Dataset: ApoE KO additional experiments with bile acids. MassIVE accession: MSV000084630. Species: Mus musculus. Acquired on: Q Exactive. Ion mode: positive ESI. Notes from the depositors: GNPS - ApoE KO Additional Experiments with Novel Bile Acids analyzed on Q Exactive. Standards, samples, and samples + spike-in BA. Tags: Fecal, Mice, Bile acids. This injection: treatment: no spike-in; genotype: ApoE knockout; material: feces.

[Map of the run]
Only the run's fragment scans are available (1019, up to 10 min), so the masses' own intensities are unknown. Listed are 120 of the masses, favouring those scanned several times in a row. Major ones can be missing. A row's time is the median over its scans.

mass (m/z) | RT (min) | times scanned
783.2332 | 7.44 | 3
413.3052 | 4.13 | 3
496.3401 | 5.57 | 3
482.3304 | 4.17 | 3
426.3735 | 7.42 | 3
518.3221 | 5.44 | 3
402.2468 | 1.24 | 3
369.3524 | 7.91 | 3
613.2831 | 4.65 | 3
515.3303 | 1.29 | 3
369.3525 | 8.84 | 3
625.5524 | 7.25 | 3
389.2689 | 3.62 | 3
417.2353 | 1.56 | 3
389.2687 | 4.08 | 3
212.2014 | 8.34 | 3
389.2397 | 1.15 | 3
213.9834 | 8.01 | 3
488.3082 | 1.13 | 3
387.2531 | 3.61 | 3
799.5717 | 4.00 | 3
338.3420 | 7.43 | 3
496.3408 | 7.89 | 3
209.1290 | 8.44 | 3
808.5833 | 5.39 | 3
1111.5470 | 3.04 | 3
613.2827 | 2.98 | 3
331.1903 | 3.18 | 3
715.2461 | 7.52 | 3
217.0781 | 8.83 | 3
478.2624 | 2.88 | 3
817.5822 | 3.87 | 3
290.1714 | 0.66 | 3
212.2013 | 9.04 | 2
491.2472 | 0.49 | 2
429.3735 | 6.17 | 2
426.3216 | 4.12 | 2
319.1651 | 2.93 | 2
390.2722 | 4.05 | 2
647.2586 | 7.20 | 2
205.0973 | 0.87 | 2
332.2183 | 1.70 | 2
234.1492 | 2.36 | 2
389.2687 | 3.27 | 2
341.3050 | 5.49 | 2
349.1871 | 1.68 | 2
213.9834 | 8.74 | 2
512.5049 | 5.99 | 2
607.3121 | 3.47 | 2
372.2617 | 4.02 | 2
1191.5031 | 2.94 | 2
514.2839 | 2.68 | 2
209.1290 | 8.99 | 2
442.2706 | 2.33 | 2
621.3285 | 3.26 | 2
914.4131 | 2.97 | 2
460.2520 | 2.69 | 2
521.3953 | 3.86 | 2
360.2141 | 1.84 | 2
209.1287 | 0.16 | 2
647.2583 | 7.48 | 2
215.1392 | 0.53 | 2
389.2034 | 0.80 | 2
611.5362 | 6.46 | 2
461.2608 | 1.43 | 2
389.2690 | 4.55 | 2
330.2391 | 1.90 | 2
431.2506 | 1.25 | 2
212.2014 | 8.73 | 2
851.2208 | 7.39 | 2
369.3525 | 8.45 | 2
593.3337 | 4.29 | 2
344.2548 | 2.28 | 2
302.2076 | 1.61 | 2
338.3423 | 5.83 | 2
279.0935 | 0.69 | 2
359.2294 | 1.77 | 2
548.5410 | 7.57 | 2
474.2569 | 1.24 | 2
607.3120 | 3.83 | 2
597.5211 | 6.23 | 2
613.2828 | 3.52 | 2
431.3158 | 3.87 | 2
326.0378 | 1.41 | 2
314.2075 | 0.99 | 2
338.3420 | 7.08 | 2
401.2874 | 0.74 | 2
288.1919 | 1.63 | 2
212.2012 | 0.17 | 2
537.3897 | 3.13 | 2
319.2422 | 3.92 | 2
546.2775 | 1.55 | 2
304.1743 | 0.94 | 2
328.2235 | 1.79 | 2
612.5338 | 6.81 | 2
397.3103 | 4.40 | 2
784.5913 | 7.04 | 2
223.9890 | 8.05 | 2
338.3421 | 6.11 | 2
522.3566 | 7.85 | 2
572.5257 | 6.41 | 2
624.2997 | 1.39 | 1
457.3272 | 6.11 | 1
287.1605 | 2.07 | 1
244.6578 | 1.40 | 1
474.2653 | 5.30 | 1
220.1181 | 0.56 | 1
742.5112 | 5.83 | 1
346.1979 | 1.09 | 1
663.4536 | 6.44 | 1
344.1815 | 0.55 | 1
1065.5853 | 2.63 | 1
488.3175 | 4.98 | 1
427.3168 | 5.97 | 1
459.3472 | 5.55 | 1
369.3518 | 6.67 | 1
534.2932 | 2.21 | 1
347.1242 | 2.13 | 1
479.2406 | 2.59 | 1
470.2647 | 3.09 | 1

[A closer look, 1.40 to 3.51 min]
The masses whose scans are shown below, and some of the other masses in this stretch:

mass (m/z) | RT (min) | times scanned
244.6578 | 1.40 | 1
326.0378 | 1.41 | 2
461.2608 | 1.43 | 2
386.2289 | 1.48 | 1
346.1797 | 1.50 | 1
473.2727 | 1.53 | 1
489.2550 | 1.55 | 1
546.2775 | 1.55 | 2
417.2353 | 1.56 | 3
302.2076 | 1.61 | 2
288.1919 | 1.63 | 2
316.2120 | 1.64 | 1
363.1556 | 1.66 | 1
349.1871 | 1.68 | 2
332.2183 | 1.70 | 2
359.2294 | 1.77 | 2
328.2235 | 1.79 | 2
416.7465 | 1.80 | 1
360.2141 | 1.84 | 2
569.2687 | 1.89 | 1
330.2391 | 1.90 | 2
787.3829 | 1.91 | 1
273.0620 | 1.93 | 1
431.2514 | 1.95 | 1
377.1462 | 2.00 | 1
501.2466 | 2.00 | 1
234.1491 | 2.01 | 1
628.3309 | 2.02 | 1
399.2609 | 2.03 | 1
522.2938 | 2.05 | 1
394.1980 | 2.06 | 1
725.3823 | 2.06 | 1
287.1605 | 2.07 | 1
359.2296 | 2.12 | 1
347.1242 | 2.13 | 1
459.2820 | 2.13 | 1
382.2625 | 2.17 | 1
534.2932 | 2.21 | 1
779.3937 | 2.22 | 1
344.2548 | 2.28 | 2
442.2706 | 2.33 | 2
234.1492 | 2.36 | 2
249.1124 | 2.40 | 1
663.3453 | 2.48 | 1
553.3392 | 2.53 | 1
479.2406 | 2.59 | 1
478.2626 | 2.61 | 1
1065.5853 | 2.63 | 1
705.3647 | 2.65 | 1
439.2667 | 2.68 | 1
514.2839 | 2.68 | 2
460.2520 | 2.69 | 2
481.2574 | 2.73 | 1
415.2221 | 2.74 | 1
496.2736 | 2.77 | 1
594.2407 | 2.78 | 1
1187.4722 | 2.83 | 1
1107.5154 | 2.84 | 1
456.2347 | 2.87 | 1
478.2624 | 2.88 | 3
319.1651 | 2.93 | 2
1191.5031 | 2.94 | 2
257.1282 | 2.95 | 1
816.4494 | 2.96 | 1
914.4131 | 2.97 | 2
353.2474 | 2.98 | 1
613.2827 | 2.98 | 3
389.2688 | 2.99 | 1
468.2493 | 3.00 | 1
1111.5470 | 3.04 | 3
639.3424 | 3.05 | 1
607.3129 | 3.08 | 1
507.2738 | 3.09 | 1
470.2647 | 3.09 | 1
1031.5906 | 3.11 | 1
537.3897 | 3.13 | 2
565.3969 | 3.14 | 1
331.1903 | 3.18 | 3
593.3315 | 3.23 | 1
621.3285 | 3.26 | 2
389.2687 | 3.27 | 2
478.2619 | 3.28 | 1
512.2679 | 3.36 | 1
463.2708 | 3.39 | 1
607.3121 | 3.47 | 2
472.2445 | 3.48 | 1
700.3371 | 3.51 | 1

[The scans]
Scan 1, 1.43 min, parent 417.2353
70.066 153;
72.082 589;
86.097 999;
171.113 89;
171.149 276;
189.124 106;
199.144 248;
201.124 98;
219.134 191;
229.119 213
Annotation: Ion C18H33N4O7+, likely [M+H]+ of C18H32N4O7; structure open.
Peak formulas, by exact mass: m/z 229.119 C10H17N2O4+; m/z 219.134 C9H19N2O4+; m/z 201.124 C9H17N2O3+; m/z 199.144 C10H19N2O2+; m/z 189.124 C8H17N2O3+; m/z 171.149 C9H19N2O+; m/z 171.113 C8H15N2O2+; m/z 86.097 C5H12N+; m/z 72.082 C4H10N+; m/z 70.066 C4H8N+

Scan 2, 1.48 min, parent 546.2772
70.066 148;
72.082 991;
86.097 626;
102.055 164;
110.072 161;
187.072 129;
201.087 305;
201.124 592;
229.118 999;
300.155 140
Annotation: Ion C23H40N5O10+, likely [M+H]+ of C23H39N5O10; structure open.
Peak formulas, by exact mass: m/z 300.155 C13H22N3O5+; m/z 229.118 C10H17N2O4+; m/z 201.124 C9H17N2O3+; m/z 201.087 C8H13N2O4+; m/z 187.072 C7H11N2O4+; m/z 110.072 C5H8N3+; m/z 102.055 C4H8NO2+; m/z 86.097 C5H12N+; m/z 72.082 C4H10N+; m/z 70.066 C4H8N+

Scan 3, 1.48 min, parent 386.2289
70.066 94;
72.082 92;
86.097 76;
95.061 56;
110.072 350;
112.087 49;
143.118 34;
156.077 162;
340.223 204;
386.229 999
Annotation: Tentative composition C18H32N3O6+.
Peak formulas, by exact mass: m/z 386.229 C18H32N3O6+ (precursor); m/z 340.223 C17H30N3O4+ (loss of CH2O2); m/z 156.077 C6H10N3O2+; m/z 143.118 C7H15N2O+; m/z 112.087 C5H10N3+; m/z 110.072 C5H8N3+; m/z 95.061 C5H7N2+; m/z 86.097 C5H12N+; m/z 72.082 C4H10N+; m/z 70.066 C4H8N+

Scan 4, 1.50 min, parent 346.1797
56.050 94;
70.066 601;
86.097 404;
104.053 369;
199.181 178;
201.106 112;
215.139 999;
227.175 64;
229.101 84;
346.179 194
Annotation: Ion C15H28N3O4S+, likely [M+H]+ of C15H27N3O4S; structure open.
Possible structures for C15H27N3O4S [M+H]+ (probability): Met-Pro-Val, CSCCC(N)C(=O)N1CCCC1C(=O)NC(C(=O)O)C(C)C, p=32%; something else, p=68%
Peak formulas, by exact mass: m/z 346.179 C15H28N3O4S+ (precursor); m/z 229.101 C10H17N2O2S+; m/z 227.175 C12H23N2O2+; m/z 215.139 C10H19N2O3+; m/z 201.106 C9H17N2OS+; m/z 199.181 C11H23N2O+; m/z 104.053 C4H10NS+; m/z 86.097 C5H12N+; m/z 70.066 C4H8N+; m/z 56.050 C3H6N+

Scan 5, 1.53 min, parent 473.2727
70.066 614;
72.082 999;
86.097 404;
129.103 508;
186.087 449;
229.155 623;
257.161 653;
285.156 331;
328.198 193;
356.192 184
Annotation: Tentative composition C20H37N6O7+.
Possible structures for C20H36N6O7 [M+H]+ (probability): CCC(C)C(NC(=O)CNC(=O)C(NC(=O)CNC(=O)C(N)CCC(N)=O)C(C)C)C(=O)O (in silico), p=11%; something else, p=89%
Peak formulas, by exact mass: m/z 356.192 C15H26N5O5+; m/z 328.198 C14H26N5O4+; m/z 285.156 C12H21N4O4+; m/z 257.161 C11H21N4O3+; m/z 229.155 C11H21N2O3+; m/z 186.087 C7H12N3O3+; m/z 129.103 C6H13N2O+; m/z 86.097 C5H12N+; m/z 72.082 C4H10N+; m/z 70.066 C4H8N+

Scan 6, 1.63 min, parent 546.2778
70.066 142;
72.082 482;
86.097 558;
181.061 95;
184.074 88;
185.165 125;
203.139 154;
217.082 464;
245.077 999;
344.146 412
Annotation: Ion C23H40N5O10+, likely [M+H]+ of C23H39N5O10; structure open.
Peak formulas, by exact mass: m/z 344.146 C14H22N3O7+; m/z 245.077 C9H13N2O6+; m/z 217.082 C8H13N2O5+; m/z 203.139 C9H19N2O3+; m/z 185.165 C10H21N2O+; m/z 181.061 C8H9N2O3+; m/z 86.097 C5H12N+; m/z 72.082 C4H10N+; m/z 70.066 C4H8N+

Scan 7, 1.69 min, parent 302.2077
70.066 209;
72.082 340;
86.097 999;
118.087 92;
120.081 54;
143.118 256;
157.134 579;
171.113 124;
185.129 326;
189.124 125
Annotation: Ion C14H28N3O4+, likely [M+H]+ of C14H27N3O4; structure open.
Peak formulas, by exact mass: m/z 189.124 C8H17N2O3+; m/z 185.129 C9H17N2O2+; m/z 171.113 C8H15N2O2+; m/z 157.134 C8H17N2O+; m/z 143.118 C7H15N2O+; m/z 120.081 C8H10N+; m/z 118.087 C5H12NO2+; m/z 86.097 C5H12N+; m/z 72.082 C4H10N+; m/z 70.066 C4H8N+

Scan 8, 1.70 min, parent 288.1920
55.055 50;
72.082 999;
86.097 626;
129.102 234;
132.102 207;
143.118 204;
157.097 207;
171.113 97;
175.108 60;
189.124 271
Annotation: Ion C13H26N3O4+, likely [M+H]+ of C13H25N3O4; structure open.
Possible structures for C13H25N3O4 [M+H]+ (probability): Val-Gly-Ile, CCC(C)C(NC(=O)CNC(=O)C(N)C(C)C)C(=O)O, p=36%; Val-Gly-Leu, CC(C)CC(NC(=O)CNC(=O)C(N)C(C)C)C(=O)O, p=9%; something else, p=55%
Peak formulas, by exact mass: m/z 189.124 C8H17N2O3+ (loss of C5H9NO); m/z 175.108 C7H15N2O3+; m/z 171.113 C8H15N2O2+; m/z 157.097 C7H13N2O2+; m/z 143.118 C7H15N2O+; m/z 132.102 C6H14NO2+; m/z 129.102 C6H13N2O+; m/z 86.097 C5H12N+; m/z 72.082 C4H10N+; m/z 55.055 C4H7+

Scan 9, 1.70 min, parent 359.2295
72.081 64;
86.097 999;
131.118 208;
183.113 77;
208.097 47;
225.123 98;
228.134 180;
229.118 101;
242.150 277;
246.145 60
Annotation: Ion C16H31N4O5+, likely [M+H]+ of C16H30N4O5; structure open. Likely class: Carboxylic acids and derivatives.
Possible structures for C16H30N4O5 [M+H]+ (probability): Ile-Gln-Val, CCC(C)C(N)C(=O)NC(CCC(N)=O)C(=O)NC(C(=O)O)C(C)C, p=19%; Leu-Gln-Val, CC(C)CC(N)C(=O)NC(CCC(N)=O)C(=O)NC(C(=O)O)C(C)C, p=11%; something else, p=70%
Peak formulas, by exact mass: m/z 246.145 C10H20N3O4+; m/z 242.150 C11H20N3O3+; m/z 229.118 C10H17N2O4+; m/z 228.134 C10H18N3O3+; m/z 225.123 C11H17N2O3+; m/z 183.113 C9H15N2O2+; m/z 131.118 C6H15N2O+; m/z 86.097 C5H12N+; m/z 72.081 C4H10N+

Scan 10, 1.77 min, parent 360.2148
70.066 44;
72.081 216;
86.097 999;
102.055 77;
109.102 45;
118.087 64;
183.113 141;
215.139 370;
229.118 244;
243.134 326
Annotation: Ion C16H30N3O6+, likely [M+H]+ of C16H29N3O6; structure open.
Possible structures for C16H29N3O6 [M+H]+ (probability): Ile-Glu-Val, CCC(C)C(N)C(=O)NC(CCC(=O)O)C(=O)NC(C(=O)O)C(C)C, p=43%; Leu-Glu-Val, CC(C)CC(N)C(=O)NC(CCC(=O)O)C(=O)NC(C(=O)O)C(C)C, p=9%; something else, p=48%
Peak formulas, by exact mass: m/z 243.134 C11H19N2O4+; m/z 229.118 C10H17N2O4+; m/z 215.139 C10H19N2O3+; m/z 183.113 C9H15N2O2+; m/z 118.087 C5H12NO2+; m/z 109.102 C8H13+; m/z 102.055 C4H8NO2+; m/z 86.097 C5H12N+; m/z 72.081 C4H10N+; m/z 70.066 C4H8N+

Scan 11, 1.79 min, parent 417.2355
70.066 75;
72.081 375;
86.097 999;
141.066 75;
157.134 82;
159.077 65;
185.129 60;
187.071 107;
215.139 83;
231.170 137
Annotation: Ion C18H33N4O7+, likely [M+H]+ of C18H32N4O7; structure open.
Peak formulas, by exact mass: m/z 231.170 C11H23N2O3+; m/z 215.139 C10H19N2O3+; m/z 187.071 C7H11N2O4+; m/z 185.129 C9H17N2O2+; m/z 159.077 C6H11N2O3+; m/z 157.134 C8H17N2O+; m/z 141.066 C6H9N2O2+; m/z 86.097 C5H12N+; m/z 72.081 C4H10N+; m/z 70.066 C4H8N+

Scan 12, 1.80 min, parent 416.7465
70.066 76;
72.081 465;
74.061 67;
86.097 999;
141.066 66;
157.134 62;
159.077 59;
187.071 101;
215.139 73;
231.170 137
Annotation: By mass alone: 159.077 C6H11N2O3+, 157.134 C8H17N2O+, 141.066 C6H9N2O2+, 86.097 C5H12N+, 74.061 C3H8NO+, 72.081 C4H10N+, 70.066 C4H8N+. Commonly read as 86.097 (leucine or isoleucine immonium), though other structures fit. No confident formula. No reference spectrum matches.

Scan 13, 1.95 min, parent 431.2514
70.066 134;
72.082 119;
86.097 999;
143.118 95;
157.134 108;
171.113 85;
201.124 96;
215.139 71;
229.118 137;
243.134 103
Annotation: Tentatively CCC(C)C(N)C(=O)NC(C)C(=O)NC(C(=O)NC(CCC(=O)O)C(=O)O)C(C)C or a related isomer (C19H34N4O7, [M+H]+).
Peak formulas, by exact mass: m/z 243.134 C11H19N2O4+; m/z 229.118 C10H17N2O4+; m/z 215.139 C10H19N2O3+; m/z 201.124 C9H17N2O3+; m/z 171.113 C8H15N2O2+; m/z 157.134 C8H17N2O+; m/z 143.118 C7H15N2O+; m/z 86.097 C5H12N+; m/z 72.082 C4H10N+; m/z 70.066 C4H8N+

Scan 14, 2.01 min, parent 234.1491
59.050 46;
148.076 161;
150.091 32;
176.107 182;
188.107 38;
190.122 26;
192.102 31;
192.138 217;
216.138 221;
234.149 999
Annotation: Composition C14H20NO2+; not identified further.
Peak formulas, by exact mass: m/z 234.149 C14H20NO2+ (precursor); m/z 216.138 C14H18NO+ (loss of H2O); m/z 192.138 C12H18NO+ (loss of C2H2O); m/z 192.102 C11H14NO2+ (loss of C3H6); m/z 190.122 C12H16NO+ (loss of C2H4O); m/z 188.107 C12H14NO+ (loss of C2H6O); m/z 176.107 C11H14NO+ (loss of C3H6O); m/z 150.091 C9H12NO+ (loss of C5H8O); m/z 148.076 C9H10NO+ (loss of C5H10O); m/z 59.050 C3H7O+

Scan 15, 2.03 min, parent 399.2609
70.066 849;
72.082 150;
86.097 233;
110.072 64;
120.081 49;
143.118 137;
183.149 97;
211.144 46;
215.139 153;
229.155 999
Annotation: Tentatively CCC(C)C(NC(=O)C1CCCN1C(=O)C(NC(=O)C(C)N)C(C)C)C(=O)O or a related isomer (C19H34N4O5, [M+H]+).
Possible structures for C19H34N4O5 [M+H]+ (probability): CCC(C)C(NC(=O)C1CCCN1C(=O)C(NC(=O)C(C)N)C(C)C)C(=O)O, p=12%; CCC(C)C(NC(=O)C1CCCN1C(=O)C(C)NC(=O)C(N)C(C)C)C(=O)O (in silico), p=4%; something else, p=84%
Peak formulas, by exact mass: m/z 229.155 C11H21N2O3+; m/z 215.139 C10H19N2O3+; m/z 211.144 C11H19N2O2+; m/z 183.149 C10H19N2O+; m/z 143.118 C7H15N2O+; m/z 120.081 C8H10N+; m/z 110.072 C5H8N3+; m/z 86.097 C5H12N+; m/z 72.082 C4H10N+; m/z 70.066 C4H8N+

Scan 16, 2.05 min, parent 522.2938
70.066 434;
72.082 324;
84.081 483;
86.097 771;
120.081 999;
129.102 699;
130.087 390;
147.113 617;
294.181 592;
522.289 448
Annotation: Ion C25H40N5O7+, likely [M+H]+ of C25H39N5O7; structure open.
Peak formulas, by exact mass: m/z 522.289 C25H40N5O7+ (precursor); m/z 294.181 C15H24N3O3+; m/z 147.113 C6H15N2O2+; m/z 130.087 C6H12NO2+; m/z 129.102 C6H13N2O+; m/z 120.081 C8H10N+; m/z 86.097 C5H12N+; m/z 84.081 C5H10N+; m/z 72.082 C4H10N+; m/z 70.066 C4H8N+

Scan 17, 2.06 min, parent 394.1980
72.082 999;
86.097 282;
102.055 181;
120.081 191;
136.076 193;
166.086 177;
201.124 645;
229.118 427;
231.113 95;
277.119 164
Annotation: Tentatively Val-Glu-Phe, CC(C)C(N)C(=O)NC(CCC(=O)O)C(=O)NC(Cc1ccccc1)C(=O)O or a related isomer (C19H27N3O6, [M+H]+).
Peak formulas, by exact mass: m/z 277.119 C14H17N2O4+; m/z 231.113 C13H15N2O2+; m/z 229.118 C10H17N2O4+; m/z 201.124 C9H17N2O3+; m/z 166.086 C9H12NO2+; m/z 136.076 C8H10NO+; m/z 120.081 C8H10N+; m/z 102.055 C4H8NO2+; m/z 86.097 C5H12N+; m/z 72.082 C4H10N+

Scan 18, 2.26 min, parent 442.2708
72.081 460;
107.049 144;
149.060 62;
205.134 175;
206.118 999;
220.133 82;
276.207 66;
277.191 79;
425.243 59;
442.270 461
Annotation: Ion C25H36N3O4+, likely [M+H]+ of C25H35N3O4; structure open.
Possible structures for C25H35N3O4 [M+H]+ (probability): NCCCCN(CCCNC(=O)CCc1ccc(O)cc1)C(=O)CCc1ccc(O)cc1 (in silico), p=17%; O=C(CCc1ccc(O)cc1)NCCCCNCCCNC(=O)CCc1ccc(O)cc1 (in silico), p=3%; something else, p=80%
Peak formulas, by exact mass: m/z 442.270 C25H36N3O4+ (precursor); m/z 425.243 C25H33N2O4+ (loss of NH3); m/z 277.191 C16H25N2O2+; m/z 276.207 C16H26N3O+; m/z 220.133 C13H18NO2+; m/z 206.118 C12H16NO2+; m/z 205.134 C12H17N2O+; m/z 149.060 C9H9O2+; m/z 107.049 C7H7O+; m/z 72.081 C4H10N+

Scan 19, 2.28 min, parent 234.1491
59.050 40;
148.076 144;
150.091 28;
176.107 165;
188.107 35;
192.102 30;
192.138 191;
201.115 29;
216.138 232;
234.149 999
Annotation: Composition C14H20NO2+; not identified further.
Peak formulas, by exact mass: m/z 234.149 C14H20NO2+ (precursor); m/z 216.138 C14H18NO+ (loss of H2O); m/z 201.115 C13H15NO+•; m/z 192.138 C12H18NO+ (loss of C2H2O); m/z 192.102 C11H14NO2+ (loss of C3H6); m/z 188.107 C12H14NO+ (loss of C2H6O); m/z 176.107 C11H14NO+ (loss of C3H6O); m/z 150.091 C9H12NO+ (loss of C5H8O); m/z 148.076 C9H10NO+ (loss of C5H10O); m/z 59.050 C3H7O+

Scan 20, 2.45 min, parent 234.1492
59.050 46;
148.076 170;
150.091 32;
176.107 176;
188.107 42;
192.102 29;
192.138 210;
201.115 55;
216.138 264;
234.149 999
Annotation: Composition C14H20NO2+; not identified further.
Peak formulas, by exact mass: m/z 234.149 C14H20NO2+ (precursor); m/z 216.138 C14H18NO+ (loss of H2O); m/z 201.115 C13H15NO+•; m/z 192.138 C12H18NO+ (loss of C2H2O); m/z 192.102 C11H14NO2+ (loss of C3H6); m/z 188.107 C12H14NO+ (loss of C2H6O); m/z 176.107 C11H14NO+ (loss of C3H6O); m/z 150.091 C9H12NO+ (loss of C5H8O); m/z 148.076 C9H10NO+ (loss of C5H10O); m/z 59.050 C3H7O+

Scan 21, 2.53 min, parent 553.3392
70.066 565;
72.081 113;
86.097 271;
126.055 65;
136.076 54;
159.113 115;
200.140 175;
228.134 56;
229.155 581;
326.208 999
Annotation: By mass alone: 159.113 C7H15N2O2+, 136.076 C8H10NO+, 126.055 C6H8NO2+, 86.097 C5H12N+, 72.081 C4H10N+, 70.066 C4H8N+. Commonly read as 86.097 (leucine or isoleucine immonium), 70.066 (proline immonium), though other structures fit. Tentative formulas, best first: C31H45N4O5+, score 0.12. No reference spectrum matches.

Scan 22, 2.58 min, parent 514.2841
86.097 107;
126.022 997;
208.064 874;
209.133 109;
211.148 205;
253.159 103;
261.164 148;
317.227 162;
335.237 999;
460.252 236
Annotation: Composition C26H44NO7S+; not identified further.
Peak formulas, by exact mass: m/z 460.252 C26H38NO4S+ (loss of 3 H2O); m/z 335.237 C24H31O+; m/z 317.227 C24H29+; m/z 261.164 C20H21+; m/z 253.159 C18H21O+; m/z 211.148 C16H19+; m/z 209.133 C16H17+; m/z 208.064 C7H14NO4S+; m/z 126.022 C2H8NO3S+; m/z 86.097 C5H12N+

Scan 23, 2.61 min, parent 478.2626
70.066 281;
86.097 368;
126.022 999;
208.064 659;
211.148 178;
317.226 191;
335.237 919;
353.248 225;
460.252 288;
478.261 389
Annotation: Composition C26H40NO5S+; not identified further.
Peak formulas, by exact mass: m/z 478.261 C26H40NO5S+ (precursor); m/z 460.252 C26H38NO4S+ (loss of H2O); m/z 353.248 C24H33O2+; m/z 335.237 C24H31O+; m/z 317.226 C24H29+; m/z 211.148 C16H19+; m/z 208.064 C7H14NO4S+; m/z 126.022 C2H8NO3S+; m/z 86.097 C5H12N+; m/z 70.066 C4H8N+

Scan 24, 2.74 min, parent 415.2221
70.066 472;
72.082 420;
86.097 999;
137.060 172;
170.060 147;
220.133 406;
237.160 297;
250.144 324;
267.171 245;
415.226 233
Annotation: Ion C23H31N2O5+, likely [M+H]+ of C23H30N2O5; structure open.
Possible structures for C23H30N2O5 [M+H]+ (probability): COc1cc(CCC(=O)NCCCCNC(=O)CCc2ccc(O)cc2)ccc1O (in silico), p=21%; something else, p=79%
Peak formulas, by exact mass: m/z 415.226 C23H31N2O5+ (precursor); m/z 267.171 C14H23N2O3+; m/z 250.144 C14H20NO3+; m/z 237.160 C13H21N2O2+; m/z 220.133 C13H18NO2+; m/z 170.060 C11H8NO+; m/z 137.060 C8H9O2+; m/z 86.097 C5H12N+; m/z 72.082 C4H10N+; m/z 70.066 C4H8N+

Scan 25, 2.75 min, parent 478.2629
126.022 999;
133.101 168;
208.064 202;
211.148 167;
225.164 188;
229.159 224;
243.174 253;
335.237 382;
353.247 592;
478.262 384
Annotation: Composition C26H40NO5S+; not identified further.
Peak formulas, by exact mass: m/z 478.262 C26H40NO5S+ (precursor); m/z 353.247 C24H33O2+; m/z 335.237 C24H31O+; m/z 243.174 C17H23O+; m/z 229.159 C16H21O+; m/z 225.164 C17H21+; m/z 211.148 C16H19+; m/z 208.064 C7H14NO4S+; m/z 133.101 C10H13+; m/z 126.022 C2H8NO3S+

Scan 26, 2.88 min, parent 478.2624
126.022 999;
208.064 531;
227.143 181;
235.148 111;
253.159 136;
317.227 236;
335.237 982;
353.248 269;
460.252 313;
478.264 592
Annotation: Composition C26H40NO5S+; not identified further. Likely class: Steroids and steroid derivatives.
Peak formulas, by exact mass: m/z 478.264 C26H40NO5S+ (precursor); m/z 460.252 C26H38NO4S+ (loss of H2O); m/z 353.248 C24H33O2+; m/z 335.237 C24H31O+; m/z 317.227 C24H29+; m/z 253.159 C18H21O+; m/z 235.148 C18H19+; m/z 227.143 C16H19O+; m/z 208.064 C7H14NO4S+; m/z 126.022 C2H8NO3S+

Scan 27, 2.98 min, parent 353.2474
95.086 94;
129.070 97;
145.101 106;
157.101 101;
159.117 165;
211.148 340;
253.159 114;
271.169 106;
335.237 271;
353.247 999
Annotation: Composition C24H33O2+; not identified further. May be an in-source fragment.
Peak formulas, by exact mass: m/z 353.247 C24H33O2+ (precursor); m/z 335.237 C24H31O+ (loss of H2O); m/z 271.169 C18H23O2+ (loss of C6H10); m/z 253.159 C18H21O+; m/z 211.148 C16H19+; m/z 159.117 C12H15+; m/z 157.101 C12H13+; m/z 145.101 C11H13+; m/z 129.070 C10H9+; m/z 95.086 C7H11+

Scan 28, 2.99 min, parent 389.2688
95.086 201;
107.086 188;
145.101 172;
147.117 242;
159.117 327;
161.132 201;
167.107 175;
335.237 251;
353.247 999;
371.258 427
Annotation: Composition C24H37O4+; not identified further.
Peak formulas, by exact mass: m/z 371.258 C24H35O3+ (loss of H2O); m/z 353.247 C24H33O2+ (loss of 2 H2O); m/z 335.237 C24H31O+ (loss of 3 H2O); m/z 167.107 C10H15O2+; m/z 161.132 C12H17+; m/z 159.117 C12H15+; m/z 147.117 C11H15+; m/z 145.101 C11H13+; m/z 107.086 C8H11+; m/z 95.086 C7H11+

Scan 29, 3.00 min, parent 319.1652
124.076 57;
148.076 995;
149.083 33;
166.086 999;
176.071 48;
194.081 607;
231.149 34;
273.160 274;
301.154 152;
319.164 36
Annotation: Composition C17H23N2O4+; not identified further.
Peak formulas, by exact mass: m/z 319.164 C17H23N2O4+ (precursor); m/z 301.154 C17H21N2O3+ (loss of H2O); m/z 273.160 C16H21N2O2+ (loss of CH2O2); m/z 194.081 C10H12NO3+; m/z 176.071 C10H10NO2+; m/z 166.086 C9H12NO2+; m/z 148.076 C9H10NO+; m/z 124.076 C7H10NO+

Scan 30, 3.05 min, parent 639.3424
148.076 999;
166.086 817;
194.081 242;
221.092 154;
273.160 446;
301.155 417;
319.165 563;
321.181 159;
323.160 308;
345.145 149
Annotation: No confident formula. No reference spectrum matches.

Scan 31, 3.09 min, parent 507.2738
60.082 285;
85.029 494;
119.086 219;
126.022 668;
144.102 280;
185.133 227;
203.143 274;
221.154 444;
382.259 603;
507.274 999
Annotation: Ion C23H43N2O8S+, likely [M+H]+ of C23H42N2O8S; structure open.
Possible structures for C23H42N2O8S [M+H]+ (probability): C[N+](C)(C)CC(CC(=O)[O-])OC(=O)CCCCCCCC=CCCCC(=O)NCCS(=O)(=O)O (in silico), p=11%; something else, p=89%
Peak formulas, by exact mass: m/z 507.274 C23H43N2O8S+ (precursor); m/z 382.259 C21H36NO5+; m/z 221.154 C14H21O2+; m/z 203.143 C14H19O+; m/z 185.133 C14H17+; m/z 144.102 C7H14NO2+; m/z 126.022 C2H8NO3S+; m/z 119.086 C9H11+; m/z 85.029 C4H5O2+; m/z 60.082 C3H10N+

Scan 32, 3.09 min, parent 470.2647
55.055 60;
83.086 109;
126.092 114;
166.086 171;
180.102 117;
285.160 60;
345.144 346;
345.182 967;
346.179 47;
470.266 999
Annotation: By mass alone: 126.092 C7H12NO+, 83.086 C6H11+. Tentative formulas, best first: C26H36N3O5+, score 0.29. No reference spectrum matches.

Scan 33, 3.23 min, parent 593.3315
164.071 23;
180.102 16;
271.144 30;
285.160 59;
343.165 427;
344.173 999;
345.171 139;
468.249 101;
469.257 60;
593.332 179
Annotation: Ion C33H45N4O6+, likely [M+H]+ of C33H44N4O6; structure open.
Possible structures for C33H44N4O6 [M+H]+ (probability): CCC1=C(C)C(Cc2[nH]c(C=C3N=C(CC4NC(=O)C(C)C4CC)C(C)=C3CCC(=O)O)c(CCC(=O)O)c2C)NC1=O (in silico), p=16%; something else, p=84%
Peak formulas, by exact mass: m/z 593.332 C33H45N4O6+ (precursor); m/z 468.249 C26H34N3O5+; m/z 344.173 C19H24N2O4+•; m/z 343.165 C19H23N2O4+; m/z 285.160 C17H21N2O2+

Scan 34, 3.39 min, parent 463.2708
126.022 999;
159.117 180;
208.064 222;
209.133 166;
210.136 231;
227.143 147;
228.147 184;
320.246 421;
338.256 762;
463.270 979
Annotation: By mass alone: 159.117 C12H15+. No confident formula. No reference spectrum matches.

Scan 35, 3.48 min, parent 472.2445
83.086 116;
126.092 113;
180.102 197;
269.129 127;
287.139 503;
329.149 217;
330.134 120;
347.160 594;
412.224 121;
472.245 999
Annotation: Tentative composition C25H34N3O6+.
Peak formulas, by exact mass: m/z 472.245 C25H34N3O6+ (precursor); m/z 412.224 C23H30N3O4+ (loss of C2H4O2); m/z 347.160 C18H23N2O5+; m/z 330.134 C18H20NO5+; m/z 329.149 C18H21N2O4+; m/z 287.139 C16H19N2O3+; m/z 269.129 C16H17N2O2+; m/z 180.102 C10H14NO2+; m/z 126.092 C7H12NO+; m/z 83.086 C6H11+

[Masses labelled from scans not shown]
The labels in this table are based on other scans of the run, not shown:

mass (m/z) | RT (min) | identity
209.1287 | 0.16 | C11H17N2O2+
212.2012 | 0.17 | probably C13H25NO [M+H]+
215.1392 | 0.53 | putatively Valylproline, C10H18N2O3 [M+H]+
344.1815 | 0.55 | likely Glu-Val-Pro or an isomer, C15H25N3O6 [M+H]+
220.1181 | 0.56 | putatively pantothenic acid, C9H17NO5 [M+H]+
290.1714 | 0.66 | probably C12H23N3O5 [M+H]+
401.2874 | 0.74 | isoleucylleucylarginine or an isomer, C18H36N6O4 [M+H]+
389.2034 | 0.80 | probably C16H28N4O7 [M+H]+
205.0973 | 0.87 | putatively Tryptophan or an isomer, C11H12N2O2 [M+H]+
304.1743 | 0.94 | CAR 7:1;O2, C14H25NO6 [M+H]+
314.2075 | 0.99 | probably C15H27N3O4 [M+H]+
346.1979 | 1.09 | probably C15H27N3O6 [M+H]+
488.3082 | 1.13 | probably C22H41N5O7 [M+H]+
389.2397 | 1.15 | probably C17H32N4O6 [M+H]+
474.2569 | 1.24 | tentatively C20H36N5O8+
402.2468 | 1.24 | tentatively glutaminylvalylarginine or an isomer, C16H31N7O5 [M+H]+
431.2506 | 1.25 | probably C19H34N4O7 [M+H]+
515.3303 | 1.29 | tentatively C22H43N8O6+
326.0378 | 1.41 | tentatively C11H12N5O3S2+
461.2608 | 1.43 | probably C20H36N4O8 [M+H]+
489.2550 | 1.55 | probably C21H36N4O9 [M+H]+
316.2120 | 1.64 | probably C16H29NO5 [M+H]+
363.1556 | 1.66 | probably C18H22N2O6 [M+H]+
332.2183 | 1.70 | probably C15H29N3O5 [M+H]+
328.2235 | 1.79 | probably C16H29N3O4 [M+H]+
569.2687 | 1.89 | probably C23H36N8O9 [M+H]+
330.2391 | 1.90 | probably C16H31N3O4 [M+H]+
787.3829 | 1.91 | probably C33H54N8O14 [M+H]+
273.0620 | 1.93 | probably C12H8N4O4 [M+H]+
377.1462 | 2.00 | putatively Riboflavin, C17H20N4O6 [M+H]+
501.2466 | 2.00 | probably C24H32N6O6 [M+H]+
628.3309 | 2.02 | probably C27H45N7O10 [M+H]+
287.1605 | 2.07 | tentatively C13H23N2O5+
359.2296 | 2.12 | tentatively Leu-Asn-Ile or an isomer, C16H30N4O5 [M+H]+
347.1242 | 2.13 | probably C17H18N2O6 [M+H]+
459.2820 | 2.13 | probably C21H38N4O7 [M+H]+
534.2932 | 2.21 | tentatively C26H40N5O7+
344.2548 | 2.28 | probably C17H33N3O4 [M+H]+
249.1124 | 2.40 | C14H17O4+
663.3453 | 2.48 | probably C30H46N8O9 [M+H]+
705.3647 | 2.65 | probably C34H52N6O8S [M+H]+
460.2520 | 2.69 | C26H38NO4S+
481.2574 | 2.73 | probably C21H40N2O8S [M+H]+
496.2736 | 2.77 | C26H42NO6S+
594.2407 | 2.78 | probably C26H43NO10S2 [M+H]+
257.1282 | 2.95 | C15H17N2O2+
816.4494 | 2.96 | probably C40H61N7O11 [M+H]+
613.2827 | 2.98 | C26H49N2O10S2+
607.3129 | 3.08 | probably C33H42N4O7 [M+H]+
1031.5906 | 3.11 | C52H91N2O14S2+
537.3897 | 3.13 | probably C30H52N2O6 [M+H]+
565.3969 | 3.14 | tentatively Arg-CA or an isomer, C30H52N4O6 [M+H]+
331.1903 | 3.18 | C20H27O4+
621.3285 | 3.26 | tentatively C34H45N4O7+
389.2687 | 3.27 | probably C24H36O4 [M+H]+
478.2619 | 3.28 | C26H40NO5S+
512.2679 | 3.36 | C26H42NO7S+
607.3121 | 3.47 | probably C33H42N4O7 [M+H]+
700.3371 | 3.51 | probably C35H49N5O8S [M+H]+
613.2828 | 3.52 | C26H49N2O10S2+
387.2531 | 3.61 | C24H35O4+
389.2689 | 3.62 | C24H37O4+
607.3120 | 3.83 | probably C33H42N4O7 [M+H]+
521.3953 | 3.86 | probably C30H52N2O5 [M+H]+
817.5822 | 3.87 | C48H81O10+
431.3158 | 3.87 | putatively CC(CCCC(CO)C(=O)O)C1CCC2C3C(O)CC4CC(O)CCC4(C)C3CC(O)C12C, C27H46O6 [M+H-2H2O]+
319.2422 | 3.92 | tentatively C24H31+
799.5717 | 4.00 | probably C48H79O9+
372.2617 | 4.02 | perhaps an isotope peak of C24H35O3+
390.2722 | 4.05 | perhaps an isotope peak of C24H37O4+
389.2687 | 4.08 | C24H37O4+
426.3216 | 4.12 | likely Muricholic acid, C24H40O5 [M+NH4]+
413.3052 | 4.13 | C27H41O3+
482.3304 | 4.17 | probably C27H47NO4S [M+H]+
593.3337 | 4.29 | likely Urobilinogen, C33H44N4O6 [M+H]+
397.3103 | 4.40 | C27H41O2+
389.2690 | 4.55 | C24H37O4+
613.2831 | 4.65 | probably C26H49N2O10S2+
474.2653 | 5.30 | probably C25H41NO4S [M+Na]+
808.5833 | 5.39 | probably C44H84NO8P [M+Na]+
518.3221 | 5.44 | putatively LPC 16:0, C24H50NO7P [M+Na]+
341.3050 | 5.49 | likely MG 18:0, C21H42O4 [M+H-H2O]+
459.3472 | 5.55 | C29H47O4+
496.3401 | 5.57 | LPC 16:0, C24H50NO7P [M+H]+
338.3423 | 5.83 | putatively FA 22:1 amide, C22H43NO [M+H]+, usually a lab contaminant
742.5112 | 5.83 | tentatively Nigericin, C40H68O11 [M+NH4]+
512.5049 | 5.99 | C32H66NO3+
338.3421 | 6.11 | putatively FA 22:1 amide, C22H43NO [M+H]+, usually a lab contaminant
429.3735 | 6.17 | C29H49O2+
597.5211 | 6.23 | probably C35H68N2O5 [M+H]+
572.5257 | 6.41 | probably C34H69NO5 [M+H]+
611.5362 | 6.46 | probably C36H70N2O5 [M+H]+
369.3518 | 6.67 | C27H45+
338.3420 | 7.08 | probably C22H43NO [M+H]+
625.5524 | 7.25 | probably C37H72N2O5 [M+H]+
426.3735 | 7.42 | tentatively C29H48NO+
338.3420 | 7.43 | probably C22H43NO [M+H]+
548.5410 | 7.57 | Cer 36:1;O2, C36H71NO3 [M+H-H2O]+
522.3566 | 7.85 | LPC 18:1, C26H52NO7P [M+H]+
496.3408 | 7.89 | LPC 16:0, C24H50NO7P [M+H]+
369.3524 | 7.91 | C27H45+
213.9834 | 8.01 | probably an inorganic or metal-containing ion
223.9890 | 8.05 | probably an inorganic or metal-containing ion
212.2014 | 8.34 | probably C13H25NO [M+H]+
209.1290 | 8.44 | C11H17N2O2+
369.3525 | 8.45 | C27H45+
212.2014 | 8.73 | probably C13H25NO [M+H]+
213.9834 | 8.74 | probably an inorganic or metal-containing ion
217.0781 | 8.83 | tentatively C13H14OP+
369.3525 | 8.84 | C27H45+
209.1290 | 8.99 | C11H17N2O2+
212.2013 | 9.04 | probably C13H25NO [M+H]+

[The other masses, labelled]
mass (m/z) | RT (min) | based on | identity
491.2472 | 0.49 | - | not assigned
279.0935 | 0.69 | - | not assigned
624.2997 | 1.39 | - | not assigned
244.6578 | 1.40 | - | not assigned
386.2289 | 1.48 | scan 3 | tentatively C18H32N3O6+
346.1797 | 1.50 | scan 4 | probably C15H27N3O4S [M+H]+
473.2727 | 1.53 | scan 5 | tentatively C20H37N6O7+
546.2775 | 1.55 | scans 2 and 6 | probably C23H39N5O10 [M+H]+
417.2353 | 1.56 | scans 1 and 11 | probably C18H32N4O7 [M+H]+
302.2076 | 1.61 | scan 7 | probably C14H27N3O4 [M+H]+
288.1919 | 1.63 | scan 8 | probably C13H25N3O4 [M+H]+
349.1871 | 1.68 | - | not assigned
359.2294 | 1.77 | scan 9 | probably C16H30N4O5 [M+H]+
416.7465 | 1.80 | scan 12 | not assigned
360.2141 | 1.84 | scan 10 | probably C16H29N3O6 [M+H]+
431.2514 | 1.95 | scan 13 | tentatively CCC(C)C(N)C(=O)NC(C)C(=O)NC(C(=O)NC(CCC(=O)O)C(=O)O)C(C)C or an isomer, C19H34N4O7 [M+H]+
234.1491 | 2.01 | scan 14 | C14H20NO2+
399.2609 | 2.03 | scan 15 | tentatively CCC(C)C(NC(=O)C1CCCN1C(=O)C(NC(=O)C(C)N)C(C)C)C(=O)O or an isomer, C19H34N4O5 [M+H]+
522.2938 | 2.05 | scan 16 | probably C25H39N5O7 [M+H]+
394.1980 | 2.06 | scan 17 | tentatively Val-Glu-Phe or an isomer, C19H27N3O6 [M+H]+
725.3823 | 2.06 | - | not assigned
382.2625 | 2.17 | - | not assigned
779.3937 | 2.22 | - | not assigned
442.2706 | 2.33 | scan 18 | probably C25H35N3O4 [M+H]+
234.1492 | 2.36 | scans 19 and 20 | C14H20NO2+
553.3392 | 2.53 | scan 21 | not assigned
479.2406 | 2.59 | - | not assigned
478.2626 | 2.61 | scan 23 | C26H40NO5S+
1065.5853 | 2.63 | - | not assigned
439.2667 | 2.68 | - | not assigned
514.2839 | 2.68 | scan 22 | C26H44NO7S+
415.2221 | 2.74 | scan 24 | probably C23H30N2O5 [M+H]+
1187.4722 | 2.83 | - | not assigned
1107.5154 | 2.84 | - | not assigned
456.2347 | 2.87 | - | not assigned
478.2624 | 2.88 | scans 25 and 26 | C26H40NO5S+
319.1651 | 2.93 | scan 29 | C17H23N2O4+
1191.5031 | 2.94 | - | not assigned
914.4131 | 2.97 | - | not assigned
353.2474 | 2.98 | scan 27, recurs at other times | C24H33O2+ (perhaps background, or a peak's tail)
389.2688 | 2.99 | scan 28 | C24H37O4+
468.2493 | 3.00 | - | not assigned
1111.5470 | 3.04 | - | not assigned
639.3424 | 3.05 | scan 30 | not assigned
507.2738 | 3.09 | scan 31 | probably C23H42N2O8S [M+H]+
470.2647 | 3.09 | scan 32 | not assigned
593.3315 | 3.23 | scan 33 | probably C33H44N4O6 [M+H]+
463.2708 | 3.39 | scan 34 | not assigned
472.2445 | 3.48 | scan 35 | tentatively C25H34N3O6+
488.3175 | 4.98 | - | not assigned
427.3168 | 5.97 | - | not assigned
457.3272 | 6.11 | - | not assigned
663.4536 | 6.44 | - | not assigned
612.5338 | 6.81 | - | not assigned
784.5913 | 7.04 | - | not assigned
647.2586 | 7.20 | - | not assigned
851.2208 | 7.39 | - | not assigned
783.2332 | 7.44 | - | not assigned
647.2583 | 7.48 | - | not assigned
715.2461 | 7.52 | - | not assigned